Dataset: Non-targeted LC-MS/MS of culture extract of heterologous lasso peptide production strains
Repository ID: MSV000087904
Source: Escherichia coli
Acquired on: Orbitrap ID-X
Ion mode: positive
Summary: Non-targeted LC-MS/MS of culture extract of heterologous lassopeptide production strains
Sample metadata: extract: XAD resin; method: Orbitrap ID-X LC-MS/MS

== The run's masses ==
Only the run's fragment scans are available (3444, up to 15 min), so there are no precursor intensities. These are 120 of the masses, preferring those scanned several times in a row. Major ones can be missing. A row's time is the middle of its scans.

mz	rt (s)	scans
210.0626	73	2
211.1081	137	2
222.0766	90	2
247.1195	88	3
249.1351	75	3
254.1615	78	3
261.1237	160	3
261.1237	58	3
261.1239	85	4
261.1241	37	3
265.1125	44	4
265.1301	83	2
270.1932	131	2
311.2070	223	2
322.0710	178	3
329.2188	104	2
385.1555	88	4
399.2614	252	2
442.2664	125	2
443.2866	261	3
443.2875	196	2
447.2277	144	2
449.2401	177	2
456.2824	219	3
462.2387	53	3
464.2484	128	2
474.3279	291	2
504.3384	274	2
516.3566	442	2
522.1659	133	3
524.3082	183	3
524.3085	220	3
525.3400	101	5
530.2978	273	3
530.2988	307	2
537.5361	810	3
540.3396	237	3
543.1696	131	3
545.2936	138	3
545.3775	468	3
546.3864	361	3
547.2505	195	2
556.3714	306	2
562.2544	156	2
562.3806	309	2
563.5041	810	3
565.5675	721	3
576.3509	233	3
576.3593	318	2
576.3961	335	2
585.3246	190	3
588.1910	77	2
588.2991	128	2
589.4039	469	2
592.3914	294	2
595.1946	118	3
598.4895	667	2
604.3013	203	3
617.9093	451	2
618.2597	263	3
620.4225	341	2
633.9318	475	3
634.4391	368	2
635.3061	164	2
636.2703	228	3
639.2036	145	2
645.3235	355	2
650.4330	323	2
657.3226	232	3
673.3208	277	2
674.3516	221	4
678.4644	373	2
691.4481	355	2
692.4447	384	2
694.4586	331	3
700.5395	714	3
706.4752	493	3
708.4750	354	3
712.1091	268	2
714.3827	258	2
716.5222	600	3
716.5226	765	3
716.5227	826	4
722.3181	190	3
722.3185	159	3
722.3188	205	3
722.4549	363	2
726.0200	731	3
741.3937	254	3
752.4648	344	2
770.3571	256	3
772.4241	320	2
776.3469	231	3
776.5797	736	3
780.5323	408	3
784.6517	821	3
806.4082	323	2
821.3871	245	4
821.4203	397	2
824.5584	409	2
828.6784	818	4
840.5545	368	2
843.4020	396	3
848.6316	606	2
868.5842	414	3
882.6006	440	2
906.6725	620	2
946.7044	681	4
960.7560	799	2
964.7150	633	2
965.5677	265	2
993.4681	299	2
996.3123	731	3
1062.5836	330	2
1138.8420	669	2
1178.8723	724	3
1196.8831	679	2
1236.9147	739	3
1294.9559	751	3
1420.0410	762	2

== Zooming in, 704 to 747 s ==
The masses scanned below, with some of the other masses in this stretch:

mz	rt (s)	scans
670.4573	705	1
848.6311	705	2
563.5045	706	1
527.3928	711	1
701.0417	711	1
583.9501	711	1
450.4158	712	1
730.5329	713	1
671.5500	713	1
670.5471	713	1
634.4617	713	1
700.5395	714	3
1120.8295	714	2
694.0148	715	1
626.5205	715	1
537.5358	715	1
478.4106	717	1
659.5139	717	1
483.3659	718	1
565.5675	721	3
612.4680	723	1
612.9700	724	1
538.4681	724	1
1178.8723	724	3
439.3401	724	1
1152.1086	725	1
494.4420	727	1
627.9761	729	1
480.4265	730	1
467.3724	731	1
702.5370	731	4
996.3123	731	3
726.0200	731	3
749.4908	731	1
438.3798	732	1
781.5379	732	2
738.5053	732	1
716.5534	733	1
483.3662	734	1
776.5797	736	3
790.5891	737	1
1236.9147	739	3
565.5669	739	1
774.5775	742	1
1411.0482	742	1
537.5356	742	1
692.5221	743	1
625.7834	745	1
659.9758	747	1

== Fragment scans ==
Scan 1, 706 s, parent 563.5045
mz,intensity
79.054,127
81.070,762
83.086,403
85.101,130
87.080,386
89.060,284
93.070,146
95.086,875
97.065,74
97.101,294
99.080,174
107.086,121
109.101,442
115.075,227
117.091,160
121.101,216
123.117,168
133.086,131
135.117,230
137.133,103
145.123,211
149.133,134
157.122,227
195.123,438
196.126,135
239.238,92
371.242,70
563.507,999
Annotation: Fragments with one fitting formula: 157.122 C9H17O2+, 149.133 C11H17+, 145.123 C8H17O2+, 137.133 C10H17+, 135.117 C10H15+, 123.117 C9H15+, 121.101 C9H13+, 117.091 C6H13O2+, 115.075 C6H11O2+, 109.101 C8H13+, 107.086 C8H11+, 99.080 C6H11O+, 97.101 C7H13+, 97.065 C6H9O+, 95.086 C7H11+, 93.070 C7H9+, 89.060 C4H9O2+, 87.080 C5H11O+, 85.101 C6H13+, 83.086 C6H11+, 81.070 C6H9+, 79.054 C6H7+. No formula scored well. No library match.

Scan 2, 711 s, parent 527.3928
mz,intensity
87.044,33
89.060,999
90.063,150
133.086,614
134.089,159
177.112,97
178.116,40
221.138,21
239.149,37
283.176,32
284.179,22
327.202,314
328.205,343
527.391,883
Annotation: Fragments with one fitting formula: 89.060 C4H9O2+. No formula scored well. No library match.

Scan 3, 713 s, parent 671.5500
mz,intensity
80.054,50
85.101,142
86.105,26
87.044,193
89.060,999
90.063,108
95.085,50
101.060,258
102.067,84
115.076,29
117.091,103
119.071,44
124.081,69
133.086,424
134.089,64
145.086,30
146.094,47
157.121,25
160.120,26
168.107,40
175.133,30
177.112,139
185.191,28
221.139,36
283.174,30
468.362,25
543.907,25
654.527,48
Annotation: Ion C35H76NO10+, likely [M+NH4]+ of C35H72O10; structure open. Class: Organooxygen compounds. What was isolated is the M+1 isotope of that ion.

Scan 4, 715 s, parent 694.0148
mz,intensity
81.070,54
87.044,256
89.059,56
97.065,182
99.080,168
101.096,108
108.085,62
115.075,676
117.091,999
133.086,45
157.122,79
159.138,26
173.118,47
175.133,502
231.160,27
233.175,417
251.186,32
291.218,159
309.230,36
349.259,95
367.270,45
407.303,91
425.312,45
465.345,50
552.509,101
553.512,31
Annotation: Fragments with one fitting formula: 157.122 C9H17O2+, 89.059 C4H9O2+, 87.044 C4H7O2+, 81.070 C6H9+. No formula scored well. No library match.

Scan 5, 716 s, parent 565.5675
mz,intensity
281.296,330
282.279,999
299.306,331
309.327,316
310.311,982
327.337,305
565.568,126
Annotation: Likely N-[2-(hexadecanoylamino)ethyl]octadecanamide, CCCCCCCCCCCCCCCCCC(=O)NCCNC(=O)CCCCCCCCCCCCCCC or a close isomer (C36H72N2O2, [M+H]+). Class: Fatty Acyls.
Peak assignments: 281.296 C18H37N2+; 282.279 C18H36NO+; 299.306 C18H39N2O+; 309.327 C20H41N2+; 310.311 C20H40NO+; 327.337 C20H43N2O+; 565.568 C36H73N2O2+ precursor

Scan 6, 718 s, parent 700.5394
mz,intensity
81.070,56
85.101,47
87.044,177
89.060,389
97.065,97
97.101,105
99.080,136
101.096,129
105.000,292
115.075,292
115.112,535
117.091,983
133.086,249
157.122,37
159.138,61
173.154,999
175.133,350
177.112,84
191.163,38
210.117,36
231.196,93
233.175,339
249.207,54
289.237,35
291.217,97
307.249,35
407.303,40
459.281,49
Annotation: Fragments with one fitting formula: 173.154 C10H21O2+, 159.138 C9H19O2+, 101.096 C6H13O+, 97.101 C7H13+, 89.060 C4H9O2+, 87.044 C4H7O2+, 81.070 C6H9+. Ranked ion formulas (unconfirmed): C39H74NO9+, score 0.24. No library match.

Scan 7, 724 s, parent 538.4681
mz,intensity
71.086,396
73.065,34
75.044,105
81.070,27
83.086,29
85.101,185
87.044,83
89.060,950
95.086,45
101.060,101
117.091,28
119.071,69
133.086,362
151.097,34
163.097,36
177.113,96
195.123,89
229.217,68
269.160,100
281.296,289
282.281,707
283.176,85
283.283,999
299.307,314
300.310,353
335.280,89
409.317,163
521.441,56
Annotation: Best ion formula, uncertain: C29H64NO7+. The call may need more than this one scan.

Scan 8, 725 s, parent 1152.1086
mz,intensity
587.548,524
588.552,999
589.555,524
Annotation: Comes out with scan 5, and the two masses fit one molecule, C36H72N2O2, as [M+H]+ there and [2M+Na]+ here. That would make the ion C72H144N4NaO4+.

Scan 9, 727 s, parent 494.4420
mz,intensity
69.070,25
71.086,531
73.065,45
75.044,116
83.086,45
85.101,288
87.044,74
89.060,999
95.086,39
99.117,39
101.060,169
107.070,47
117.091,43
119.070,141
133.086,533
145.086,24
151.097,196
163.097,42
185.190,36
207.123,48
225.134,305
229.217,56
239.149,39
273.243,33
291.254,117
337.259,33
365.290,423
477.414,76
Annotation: Best ion formula, uncertain: C27H60NO6+.
Peak assignments: 71.086 C5H11+; 73.065 C4H9O+; 75.044 C3H7O2+; 83.086 C6H11+; 85.101 C6H13+; 87.044 C4H7O2+; 101.060 C5H9O2+; 107.070 C4H11O3+; 117.091 C6H13O2+; 119.070 C5H11O3+; 151.097 C6H15O4+; 163.097 C7H15O4+; 207.123 C9H19O5+; 225.134 C9H21O6+; 229.217 C14H29O2+; 291.254 C16H35O4+; 365.290 C19H41O6+; 477.414 C27H57O6+ loss of NH3

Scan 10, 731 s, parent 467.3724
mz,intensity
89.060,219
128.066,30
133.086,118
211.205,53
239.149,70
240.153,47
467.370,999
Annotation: Tentatively 2-[2-[2-(2-octadec-9-enoxyethoxy)ethoxy]ethoxy]ethanol, CCCCCCCCC=CCCCCCCCCOCCOCCOCCOCCO or a related isomer (C26H52O5, [M+Na]+). Class: Organooxygen compounds. Another ion of the same compound would help confirm this.
Peak assignments: 211.205 C14H27O+; 467.370 C26H52NaO5+ precursor

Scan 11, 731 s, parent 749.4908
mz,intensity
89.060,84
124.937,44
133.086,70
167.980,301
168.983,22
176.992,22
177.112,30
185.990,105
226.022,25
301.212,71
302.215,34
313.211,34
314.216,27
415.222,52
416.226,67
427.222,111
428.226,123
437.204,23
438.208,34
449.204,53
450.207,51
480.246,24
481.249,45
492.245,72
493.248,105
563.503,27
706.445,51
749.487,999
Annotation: Fragments with one fitting formula: 89.060 C4H9O2+. No formula scored well. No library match.

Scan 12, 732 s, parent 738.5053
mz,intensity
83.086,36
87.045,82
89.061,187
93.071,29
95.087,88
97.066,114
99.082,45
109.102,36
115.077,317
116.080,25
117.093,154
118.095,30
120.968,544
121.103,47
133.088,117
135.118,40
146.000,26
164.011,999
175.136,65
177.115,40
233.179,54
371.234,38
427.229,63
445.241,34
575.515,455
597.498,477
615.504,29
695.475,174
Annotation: Ion C39H74NNaO8P+, likely [M+Na]+ of C39H74NO8P; structure open. Class: Glycerophospholipids.
Peak assignments: 120.968 C2H2O4P+; 575.515 C34H72O4P+; 597.498 C34H71NaO4P+

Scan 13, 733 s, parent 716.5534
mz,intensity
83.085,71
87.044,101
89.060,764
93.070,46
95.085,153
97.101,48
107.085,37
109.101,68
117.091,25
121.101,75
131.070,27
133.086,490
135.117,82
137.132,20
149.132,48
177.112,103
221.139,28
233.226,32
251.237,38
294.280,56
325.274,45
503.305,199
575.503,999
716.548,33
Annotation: Best ion formula, uncertain: C36H78NO12+.
Peak assignments: 83.085 C6H11+; 87.044 C4H7O2+; 89.060 C4H9O2+; 93.070 C7H9+; 95.085 C7H11+; 97.101 C7H13+; 109.101 C8H13+; 121.101 C9H13+; 135.117 C10H15+; 149.132 C11H17+; 177.112 C8H17O4+; 294.280 C19H36NO+; 325.274 C20H37O3+; 503.305 C22H47O12+; 716.548 C36H78NO12+ precursor
Possible structures for C36H74O12 [M+NH4]+ (probability): 0.32 CCCCCCCCCCCCCCOCCOCCOCCOCCOCCOCCOCCOCCOCCOCCOCCO; 0.68 none of these

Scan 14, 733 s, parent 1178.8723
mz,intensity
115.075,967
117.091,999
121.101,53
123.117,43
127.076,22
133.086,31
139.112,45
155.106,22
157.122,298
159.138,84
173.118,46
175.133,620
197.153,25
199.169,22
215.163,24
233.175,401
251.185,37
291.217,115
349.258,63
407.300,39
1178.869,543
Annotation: Fragments with one fitting formula: 159.138 C9H19O2+, 157.122 C9H17O2+, 121.101 C9H13+. No formula scored well. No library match.

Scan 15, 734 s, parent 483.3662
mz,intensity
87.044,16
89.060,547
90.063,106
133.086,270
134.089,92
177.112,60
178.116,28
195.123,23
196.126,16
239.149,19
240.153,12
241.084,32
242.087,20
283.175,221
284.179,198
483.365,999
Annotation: Best ion formula, uncertain: C26H52NaO6+.
Peak assignments: 195.123 C8H19O5+; 483.365 C26H52NaO6+ precursor

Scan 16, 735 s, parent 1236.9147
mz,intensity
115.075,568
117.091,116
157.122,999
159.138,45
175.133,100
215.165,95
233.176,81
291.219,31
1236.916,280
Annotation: Fragments with one fitting formula: 157.122 C9H17O2+, 117.091 C6H13O2+, 115.075 C6H11O2+. No formula scored well. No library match.

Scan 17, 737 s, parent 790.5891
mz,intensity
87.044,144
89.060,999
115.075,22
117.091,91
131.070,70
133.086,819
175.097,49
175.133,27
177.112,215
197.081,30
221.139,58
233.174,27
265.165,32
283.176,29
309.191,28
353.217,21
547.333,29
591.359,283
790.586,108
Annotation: Ion C39H84NO14+, likely [M+NH4]+ of C39H80O14; structure open. Class: Organooxygen compounds.
Peak assignments: 87.044 C4H7O2+; 89.060 C4H9O2+; 117.091 C6H13O2+; 131.070 C6H11O3+; 175.097 C8H15O4+; 177.112 C8H17O4+; 221.139 C10H21O5+; 591.359 C26H55O14+; 790.586 C39H84NO14+ precursor

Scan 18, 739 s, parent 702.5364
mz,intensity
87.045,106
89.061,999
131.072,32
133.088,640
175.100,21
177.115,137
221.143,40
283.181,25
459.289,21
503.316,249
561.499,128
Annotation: Best ion formula, uncertain: C35H76NO12+.

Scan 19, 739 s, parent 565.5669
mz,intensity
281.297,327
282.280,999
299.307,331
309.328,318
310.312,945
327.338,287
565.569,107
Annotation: Likely N-[2-(hexadecanoylamino)ethyl]octadecanamide, CCCCCCCCCCCCCCCCCC(=O)NCCNC(=O)CCCCCCCCCCCCCCC or a close isomer (C36H72N2O2, [M+H]+). Class: Fatty Acyls.
Peak assignments: 281.297 C18H37N2+; 282.280 C18H36NO+; 299.307 C18H39N2O+; 309.328 C20H41N2+; 310.312 C20H40NO+; 327.338 C20H43N2O+; 565.569 C36H73N2O2+ precursor

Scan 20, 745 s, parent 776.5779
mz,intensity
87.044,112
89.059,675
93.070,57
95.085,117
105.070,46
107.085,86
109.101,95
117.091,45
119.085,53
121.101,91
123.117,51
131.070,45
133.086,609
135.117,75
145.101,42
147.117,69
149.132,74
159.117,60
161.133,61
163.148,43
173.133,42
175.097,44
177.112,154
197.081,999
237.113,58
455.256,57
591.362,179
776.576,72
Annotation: Reads as siloxane background ion. This scan alone may not settle the call.

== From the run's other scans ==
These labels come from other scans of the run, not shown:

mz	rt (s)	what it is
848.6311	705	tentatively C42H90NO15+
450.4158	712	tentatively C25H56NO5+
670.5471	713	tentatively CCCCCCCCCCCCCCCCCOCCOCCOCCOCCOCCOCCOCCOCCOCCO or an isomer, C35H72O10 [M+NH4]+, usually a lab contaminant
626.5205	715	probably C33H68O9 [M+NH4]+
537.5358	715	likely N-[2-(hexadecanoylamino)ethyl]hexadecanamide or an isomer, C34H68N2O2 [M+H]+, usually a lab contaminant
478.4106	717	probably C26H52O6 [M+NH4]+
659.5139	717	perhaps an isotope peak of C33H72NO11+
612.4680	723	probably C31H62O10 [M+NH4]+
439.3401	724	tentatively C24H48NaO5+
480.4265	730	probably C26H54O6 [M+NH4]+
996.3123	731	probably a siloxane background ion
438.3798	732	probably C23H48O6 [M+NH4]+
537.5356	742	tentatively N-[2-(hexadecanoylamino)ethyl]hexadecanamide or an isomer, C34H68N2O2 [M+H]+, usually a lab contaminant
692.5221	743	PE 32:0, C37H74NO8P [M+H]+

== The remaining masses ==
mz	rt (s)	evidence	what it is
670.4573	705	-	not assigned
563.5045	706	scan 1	not assigned
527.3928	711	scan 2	not assigned
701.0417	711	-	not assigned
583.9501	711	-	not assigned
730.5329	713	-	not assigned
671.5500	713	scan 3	perhaps an isotope peak of C35H76NO10+
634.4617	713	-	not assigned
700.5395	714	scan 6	not assigned
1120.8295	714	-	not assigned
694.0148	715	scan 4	not assigned
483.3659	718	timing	probably [M+Na]+ of the molecule that gives 478.4106 (C26H52O6)
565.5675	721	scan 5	likely N-[2-(hexadecanoylamino)ethyl]octadecanamide or an isomer, C36H72N2O2 [M+H]+, usually a lab contaminant
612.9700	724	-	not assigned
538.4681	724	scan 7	tentatively C29H64NO7+
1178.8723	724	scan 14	not assigned
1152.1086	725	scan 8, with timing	probably [2M+Na]+ of the molecule that gives 565.5675 (likely N-[2-(hexadecanoylamino)ethyl]octadecanamide or an isomer), usually a lab contaminant
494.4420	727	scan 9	tentatively C27H60NO6+
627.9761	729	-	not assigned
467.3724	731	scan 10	tentatively 2-[2-[2-(2-octadec-9-enoxyethoxy)ethoxy]ethoxy]ethanol or an isomer, C26H52O5 [M+Na]+, usually a lab contaminant
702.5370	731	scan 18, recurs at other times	tentatively C35H76NO12+ (perhaps background, or a peak's tail)
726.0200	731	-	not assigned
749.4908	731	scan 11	not assigned
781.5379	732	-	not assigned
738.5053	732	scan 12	probably C39H74NO8P [M+Na]+
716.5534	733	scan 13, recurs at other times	tentatively C36H78NO12+ (perhaps background, or a peak's tail)
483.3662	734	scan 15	tentatively C26H52NaO6+
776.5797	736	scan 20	probably a siloxane background ion
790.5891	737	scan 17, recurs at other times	probably C39H80O14 [M+NH4]+ (perhaps background, or a peak's tail)
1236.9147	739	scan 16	not assigned
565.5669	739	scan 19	likely N-[2-(hexadecanoylamino)ethyl]octadecanamide or an isomer, C36H72N2O2 [M+H]+, usually a lab contaminant
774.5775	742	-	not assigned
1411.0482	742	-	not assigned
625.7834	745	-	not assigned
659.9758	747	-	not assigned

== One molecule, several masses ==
- At 717 s, 2 masses probably come from one molecule, C26H52O6: 478.4106 [M+NH4]+ and 483.3659 [M+Na]+.
- At 721 s, 2 masses probably come from one molecule, likely N-[2-(hexadecanoylamino)ethyl]octadecanamide or an isomer (C36H72N2O2), usually a lab contaminant: 565.5675 [M+H]+ and 1152.1086 [2M+Na]+.